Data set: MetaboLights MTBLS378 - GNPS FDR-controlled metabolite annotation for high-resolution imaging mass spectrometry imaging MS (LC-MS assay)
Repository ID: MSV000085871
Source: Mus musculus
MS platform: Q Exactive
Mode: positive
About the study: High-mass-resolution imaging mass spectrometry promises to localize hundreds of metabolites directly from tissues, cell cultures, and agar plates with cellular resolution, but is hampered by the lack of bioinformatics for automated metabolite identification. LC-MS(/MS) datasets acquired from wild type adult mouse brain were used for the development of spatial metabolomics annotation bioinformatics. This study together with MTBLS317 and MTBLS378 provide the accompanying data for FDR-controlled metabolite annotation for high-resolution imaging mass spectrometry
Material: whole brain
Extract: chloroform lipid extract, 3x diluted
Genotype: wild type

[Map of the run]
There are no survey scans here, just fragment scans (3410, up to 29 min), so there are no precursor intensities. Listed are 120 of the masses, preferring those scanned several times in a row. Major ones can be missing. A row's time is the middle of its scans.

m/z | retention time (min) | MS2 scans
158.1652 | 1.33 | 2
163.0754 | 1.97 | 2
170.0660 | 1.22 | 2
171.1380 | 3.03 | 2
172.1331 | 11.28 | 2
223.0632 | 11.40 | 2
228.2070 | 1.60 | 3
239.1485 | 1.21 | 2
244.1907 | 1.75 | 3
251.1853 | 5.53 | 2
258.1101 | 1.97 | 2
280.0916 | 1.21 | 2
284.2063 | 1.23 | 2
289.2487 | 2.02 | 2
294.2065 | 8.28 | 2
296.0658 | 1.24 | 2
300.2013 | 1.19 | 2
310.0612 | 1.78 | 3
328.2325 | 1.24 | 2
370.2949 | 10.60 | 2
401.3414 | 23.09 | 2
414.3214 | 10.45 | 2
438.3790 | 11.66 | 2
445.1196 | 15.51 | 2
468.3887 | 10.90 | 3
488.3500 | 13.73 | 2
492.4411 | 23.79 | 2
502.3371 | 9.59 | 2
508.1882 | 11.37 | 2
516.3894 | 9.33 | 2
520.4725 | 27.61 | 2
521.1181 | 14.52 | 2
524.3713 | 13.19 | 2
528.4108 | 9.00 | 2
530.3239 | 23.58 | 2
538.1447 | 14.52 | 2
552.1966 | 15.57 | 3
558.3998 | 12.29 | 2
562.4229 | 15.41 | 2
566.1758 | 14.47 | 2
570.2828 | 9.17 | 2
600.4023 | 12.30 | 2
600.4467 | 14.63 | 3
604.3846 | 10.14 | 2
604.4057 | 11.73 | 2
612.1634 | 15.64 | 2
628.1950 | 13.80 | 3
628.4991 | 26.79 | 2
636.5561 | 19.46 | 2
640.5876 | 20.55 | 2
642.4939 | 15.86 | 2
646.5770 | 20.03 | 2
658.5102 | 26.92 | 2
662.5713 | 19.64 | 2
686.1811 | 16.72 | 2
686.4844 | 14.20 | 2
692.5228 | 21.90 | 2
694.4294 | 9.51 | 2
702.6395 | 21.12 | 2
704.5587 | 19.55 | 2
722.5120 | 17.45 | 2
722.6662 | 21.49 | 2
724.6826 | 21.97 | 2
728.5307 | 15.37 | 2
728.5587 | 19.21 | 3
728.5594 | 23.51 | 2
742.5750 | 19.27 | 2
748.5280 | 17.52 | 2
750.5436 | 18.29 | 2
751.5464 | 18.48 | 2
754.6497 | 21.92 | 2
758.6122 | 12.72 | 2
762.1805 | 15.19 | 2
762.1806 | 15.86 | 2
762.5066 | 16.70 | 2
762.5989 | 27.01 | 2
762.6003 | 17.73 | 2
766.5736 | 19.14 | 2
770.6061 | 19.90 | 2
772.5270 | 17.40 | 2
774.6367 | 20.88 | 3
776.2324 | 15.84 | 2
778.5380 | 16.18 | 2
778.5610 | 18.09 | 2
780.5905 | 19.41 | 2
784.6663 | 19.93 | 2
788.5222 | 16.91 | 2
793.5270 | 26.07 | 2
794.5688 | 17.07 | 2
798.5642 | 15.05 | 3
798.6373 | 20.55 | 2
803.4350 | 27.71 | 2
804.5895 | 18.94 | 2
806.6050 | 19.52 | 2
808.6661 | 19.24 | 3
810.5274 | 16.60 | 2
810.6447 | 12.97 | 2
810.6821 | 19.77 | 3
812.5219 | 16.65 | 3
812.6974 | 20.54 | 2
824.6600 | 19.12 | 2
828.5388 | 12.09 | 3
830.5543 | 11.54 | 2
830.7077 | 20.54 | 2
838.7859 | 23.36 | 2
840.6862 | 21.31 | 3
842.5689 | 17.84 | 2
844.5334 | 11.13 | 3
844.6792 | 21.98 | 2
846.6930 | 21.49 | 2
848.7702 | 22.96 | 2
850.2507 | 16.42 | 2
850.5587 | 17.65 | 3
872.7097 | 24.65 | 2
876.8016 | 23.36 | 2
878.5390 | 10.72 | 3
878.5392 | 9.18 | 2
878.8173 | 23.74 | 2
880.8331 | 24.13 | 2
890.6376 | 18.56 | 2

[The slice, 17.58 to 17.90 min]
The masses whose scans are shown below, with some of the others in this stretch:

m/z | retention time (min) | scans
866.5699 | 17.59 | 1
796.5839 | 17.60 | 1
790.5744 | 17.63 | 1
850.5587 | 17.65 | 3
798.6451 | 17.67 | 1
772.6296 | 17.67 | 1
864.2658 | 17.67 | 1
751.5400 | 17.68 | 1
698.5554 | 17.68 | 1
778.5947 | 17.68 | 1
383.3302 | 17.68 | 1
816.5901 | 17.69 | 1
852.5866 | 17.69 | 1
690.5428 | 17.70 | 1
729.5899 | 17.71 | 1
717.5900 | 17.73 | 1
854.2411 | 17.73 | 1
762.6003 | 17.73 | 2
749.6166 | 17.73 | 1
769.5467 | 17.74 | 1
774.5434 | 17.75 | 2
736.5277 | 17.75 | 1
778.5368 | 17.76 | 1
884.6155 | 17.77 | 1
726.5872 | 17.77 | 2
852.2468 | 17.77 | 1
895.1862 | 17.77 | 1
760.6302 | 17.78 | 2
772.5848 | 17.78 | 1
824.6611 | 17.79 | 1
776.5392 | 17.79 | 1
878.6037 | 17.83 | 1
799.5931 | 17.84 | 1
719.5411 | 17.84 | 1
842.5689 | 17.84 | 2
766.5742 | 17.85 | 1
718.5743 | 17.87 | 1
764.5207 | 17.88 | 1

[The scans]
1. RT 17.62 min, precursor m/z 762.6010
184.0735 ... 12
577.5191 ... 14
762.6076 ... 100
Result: Probably PC 34:0, C42H84NO8P, as [M+H]+. This scan alone may not settle the call.
Fragment ions: m/z 184.0735 C5H15NO4P+ | m/z 577.5191 C37H69O4+ | m/z 762.6076 C42H85NO8P+ (precursor)

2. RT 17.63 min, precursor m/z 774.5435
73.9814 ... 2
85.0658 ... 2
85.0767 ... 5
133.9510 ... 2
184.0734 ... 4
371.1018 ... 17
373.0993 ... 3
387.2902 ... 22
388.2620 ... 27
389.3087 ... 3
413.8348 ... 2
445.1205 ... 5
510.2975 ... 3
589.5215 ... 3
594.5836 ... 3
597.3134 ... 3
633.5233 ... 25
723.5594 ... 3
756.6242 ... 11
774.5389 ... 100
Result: Composition C45H77NO7P+; not identified further.

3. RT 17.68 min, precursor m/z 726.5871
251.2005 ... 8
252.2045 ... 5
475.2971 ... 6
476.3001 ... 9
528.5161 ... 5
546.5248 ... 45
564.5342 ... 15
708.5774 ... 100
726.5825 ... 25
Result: Ion C42H80NO8+, likely [M+H]+ of C42H79NO8; structure open. Class: Sphingolipids.
Fragment ions: m/z 251.2005 C16H27O2+ | m/z 528.5161 C36H66NO+ loss of C6H14O7 | m/z 546.5248 C36H68NO2+ loss of C6H12O6 | m/z 564.5342 C36H70NO3+ loss of C6H10O5 | m/z 708.5774 C42H78NO7+ loss of H2O | m/z 726.5825 C42H80NO8+ (precursor)

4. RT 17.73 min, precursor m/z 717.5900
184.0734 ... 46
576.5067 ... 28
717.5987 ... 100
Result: Ion C40H82N2O6P+, likely [M+H]+ of C40H81N2O6P; structure open.
Fragment ions: m/z 184.0734 C5H15NO4P+ | m/z 717.5987 C40H82N2O6P+ (precursor)

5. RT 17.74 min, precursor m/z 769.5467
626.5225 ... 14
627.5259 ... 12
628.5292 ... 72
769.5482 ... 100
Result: Tentative composition C42H78N2O8P+. This ion alone may not settle the call.
Fragment ions: m/z 628.5292 C40H70NO4+ loss of C2H8NO4P | m/z 769.5482 C42H78N2O8P+ (precursor)

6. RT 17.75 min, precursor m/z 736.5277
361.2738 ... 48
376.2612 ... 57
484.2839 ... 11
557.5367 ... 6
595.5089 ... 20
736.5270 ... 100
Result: Tentative composition C42H75NO7P+.
Fragment ions: m/z 361.2738 C23H37O3+ | m/z 484.2839 C25H43NO6P+ | m/z 595.5089 C40H67O3+ loss of C2H8NO4P | m/z 736.5270 C42H75NO7P+ (precursor)

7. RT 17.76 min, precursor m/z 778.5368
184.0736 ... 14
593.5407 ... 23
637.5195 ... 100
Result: Composition C44H77NO8P+; not identified further.
Fragment ions: m/z 184.0736 C5H15NO4P+ | m/z 637.5195 C42H69O4+ loss of C2H8NO4P

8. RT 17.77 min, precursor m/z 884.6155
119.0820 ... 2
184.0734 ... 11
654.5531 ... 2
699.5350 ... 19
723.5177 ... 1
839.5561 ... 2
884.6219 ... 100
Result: Lipid: PC 44:9 (C52H86NO8P, [M+H]+). Only the total of carbons and double bonds is known.
Fragment ions: m/z 184.0734 C5H15NO4P+ | m/z 839.5561 C50H80O8P+ loss of C2H7N | m/z 884.6219 C52H87NO8P+ (precursor)

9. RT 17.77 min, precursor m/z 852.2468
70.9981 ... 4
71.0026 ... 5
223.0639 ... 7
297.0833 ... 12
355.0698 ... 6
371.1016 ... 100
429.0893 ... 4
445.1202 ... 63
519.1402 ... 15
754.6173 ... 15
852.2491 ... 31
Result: Likely siloxane background ion. This scan alone may not settle the call.

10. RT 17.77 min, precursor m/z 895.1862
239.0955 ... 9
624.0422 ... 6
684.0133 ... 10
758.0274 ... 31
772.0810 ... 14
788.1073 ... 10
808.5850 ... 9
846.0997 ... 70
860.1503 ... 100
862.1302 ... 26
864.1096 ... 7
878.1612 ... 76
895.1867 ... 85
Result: Neutral losses: NH3 to 878.1612, H2O + NH3 to 860.1503.

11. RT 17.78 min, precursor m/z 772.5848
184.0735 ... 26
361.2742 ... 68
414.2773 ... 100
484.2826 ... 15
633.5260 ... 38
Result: Ion C43H83NO8P+, likely [M+H]+ of C43H82NO8P; structure open.
Fragment ions: m/z 184.0735 C5H15NO4P+ | m/z 361.2742 C23H37O3+

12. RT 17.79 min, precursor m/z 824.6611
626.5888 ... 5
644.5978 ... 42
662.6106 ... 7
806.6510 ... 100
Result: Ion C48H90NO9+, likely [M+H]+ of C48H89NO9; structure open. Class: Sphingolipids.
Fragment ions: m/z 626.5888 C42H76NO2+ loss of C6H14O7 | m/z 644.5978 C42H78NO3+ loss of C6H12O6 | m/z 662.6106 C42H80NO4+ loss of C6H10O5 | m/z 806.6510 C48H88NO8+ loss of H2O

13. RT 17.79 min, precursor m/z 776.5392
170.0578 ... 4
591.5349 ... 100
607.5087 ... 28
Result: Tentative composition C41H79NO10P+.
Fragment ions: m/z 170.0578 C4H13NO4P+ | m/z 591.5349 C38H71O4+ loss of C3H8NO6P | m/z 607.5087 C34H72O6P+ loss of C7H7NO4

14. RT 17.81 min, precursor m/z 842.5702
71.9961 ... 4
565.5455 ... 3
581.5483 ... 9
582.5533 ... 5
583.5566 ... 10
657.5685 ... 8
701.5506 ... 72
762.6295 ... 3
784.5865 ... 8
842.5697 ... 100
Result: PE 44:9, C49H80NO8P, [M+H]+; phosphatidylethanolamine by its class-specific fragments.
Fragment ions: m/z 701.5506 C47H73O4+ loss of C2H8NO4P | m/z 842.5697 C49H81NO8P+ (precursor)

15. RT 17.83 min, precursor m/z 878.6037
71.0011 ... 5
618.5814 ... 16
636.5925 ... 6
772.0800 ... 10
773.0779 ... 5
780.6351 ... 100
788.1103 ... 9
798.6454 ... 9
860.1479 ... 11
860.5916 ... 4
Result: Tentatively the lipid SHexCer 40:2;O3 (C46H87NO12S, [M+H]+). This scan alone may not settle the call.
Fragment ions: m/z 618.5814 C40H76NO3+ | m/z 636.5925 C40H78NO4+ | m/z 780.6351 C46H86NO8+ loss of H2O4S | m/z 798.6454 C46H88NO9+ loss of SO3 | m/z 860.5916 C46H86NO11S+ loss of H2O

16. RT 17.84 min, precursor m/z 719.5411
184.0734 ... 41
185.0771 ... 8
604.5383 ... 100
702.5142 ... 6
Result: Tentative composition C39H77NO8P+. The selected precursor is its M+1 isotope peak.

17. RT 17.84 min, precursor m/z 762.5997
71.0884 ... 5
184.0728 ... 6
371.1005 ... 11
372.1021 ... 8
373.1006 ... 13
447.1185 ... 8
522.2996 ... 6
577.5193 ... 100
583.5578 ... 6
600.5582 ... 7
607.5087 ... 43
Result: Tentative composition C42H85NO8P+.
Fragment ions: m/z 184.0728 C5H15NO4P+ | m/z 577.5193 C37H69O4+ | m/z 600.5582 C36H74NO5+ loss of C6H11O3P | m/z 607.5087 C34H72O6P+ loss of C8H13NO2

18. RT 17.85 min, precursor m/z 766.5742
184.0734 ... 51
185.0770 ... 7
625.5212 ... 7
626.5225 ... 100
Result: Tentative composition C44H81NO7P+.
Fragment ions: m/z 184.0734 C5H15NO4P+ | m/z 626.5225 C37H73NO4P+ loss of C7H8O3

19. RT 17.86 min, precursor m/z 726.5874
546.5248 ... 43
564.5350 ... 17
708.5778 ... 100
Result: Ion C42H80NO8+, likely [M+H]+ of C42H79NO8; structure open.
Fragment ions: m/z 546.5248 C36H68NO2+ loss of C6H12O6 | m/z 564.5350 C36H70NO3+ loss of C6H10O5 | m/z 708.5778 C42H78NO7+ loss of H2O

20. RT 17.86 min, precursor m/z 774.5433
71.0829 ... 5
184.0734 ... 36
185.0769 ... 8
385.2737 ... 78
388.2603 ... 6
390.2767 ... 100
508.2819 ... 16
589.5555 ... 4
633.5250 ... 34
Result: Composition C45H77NO7P+; not identified further.
Fragment ions: m/z 184.0734 C5H15NO4P+ | m/z 388.2603 C20H39NO4P+ | m/z 508.2819 C27H43NO6P+ | m/z 589.5555 C39H73O3+ loss of C6H4NO4P | m/z 633.5250 C43H69O3+ loss of C2H8NO4P

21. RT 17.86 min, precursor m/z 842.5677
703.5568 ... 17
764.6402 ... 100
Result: Tentative composition C47H82NNaO8P+. Some main peaks are unassigned, so the spectrum may be mixed.

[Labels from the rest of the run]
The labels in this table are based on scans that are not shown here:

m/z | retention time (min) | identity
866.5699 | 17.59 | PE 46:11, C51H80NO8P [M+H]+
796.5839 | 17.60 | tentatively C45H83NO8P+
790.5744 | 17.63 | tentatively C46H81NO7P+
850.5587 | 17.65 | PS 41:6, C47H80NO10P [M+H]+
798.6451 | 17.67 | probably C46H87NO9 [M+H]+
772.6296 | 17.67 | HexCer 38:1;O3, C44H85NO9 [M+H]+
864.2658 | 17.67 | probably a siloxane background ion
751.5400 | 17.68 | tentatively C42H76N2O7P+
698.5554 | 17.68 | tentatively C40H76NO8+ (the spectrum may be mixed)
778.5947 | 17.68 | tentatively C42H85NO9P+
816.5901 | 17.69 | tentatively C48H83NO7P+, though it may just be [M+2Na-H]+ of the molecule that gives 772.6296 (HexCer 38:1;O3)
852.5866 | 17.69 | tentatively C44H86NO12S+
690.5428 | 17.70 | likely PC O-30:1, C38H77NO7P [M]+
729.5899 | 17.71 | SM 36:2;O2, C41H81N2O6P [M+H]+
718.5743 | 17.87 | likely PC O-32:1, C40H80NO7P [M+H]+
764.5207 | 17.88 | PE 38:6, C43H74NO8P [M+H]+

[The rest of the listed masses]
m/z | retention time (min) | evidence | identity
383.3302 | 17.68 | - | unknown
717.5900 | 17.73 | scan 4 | probably C40H81N2O6P [M+H]+
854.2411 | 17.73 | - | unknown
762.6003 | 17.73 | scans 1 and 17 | likely PC 34:0, C42H84NO8P [M+H]+
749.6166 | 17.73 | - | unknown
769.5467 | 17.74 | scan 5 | tentatively C42H78N2O8P+
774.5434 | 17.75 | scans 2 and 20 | probably C45H77NO7P+
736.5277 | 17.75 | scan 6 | tentatively C42H75NO7P+
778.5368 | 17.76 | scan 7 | C44H77NO8P+
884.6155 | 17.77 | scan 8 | PC 44:9, C52H86NO8P [M+H]+
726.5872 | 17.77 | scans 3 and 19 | probably C42H79NO8 [M+H]+
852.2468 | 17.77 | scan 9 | probably a siloxane background ion
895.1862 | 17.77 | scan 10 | unknown
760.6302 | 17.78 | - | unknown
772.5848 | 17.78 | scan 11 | probably C43H82NO8P [M+H]+
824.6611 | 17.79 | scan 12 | probably C48H89NO9 [M+H]+
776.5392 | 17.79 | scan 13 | tentatively C41H79NO10P+
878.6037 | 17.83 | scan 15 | tentatively SHexCer 40:2;O3, C46H87NO12S [M+H]+
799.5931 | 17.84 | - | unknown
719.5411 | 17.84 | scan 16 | perhaps an isotope peak of C39H77NO8P+
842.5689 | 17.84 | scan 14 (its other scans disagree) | PE 44:9, C49H80NO8P [M+H]+
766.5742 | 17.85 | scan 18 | tentatively C44H81NO7P+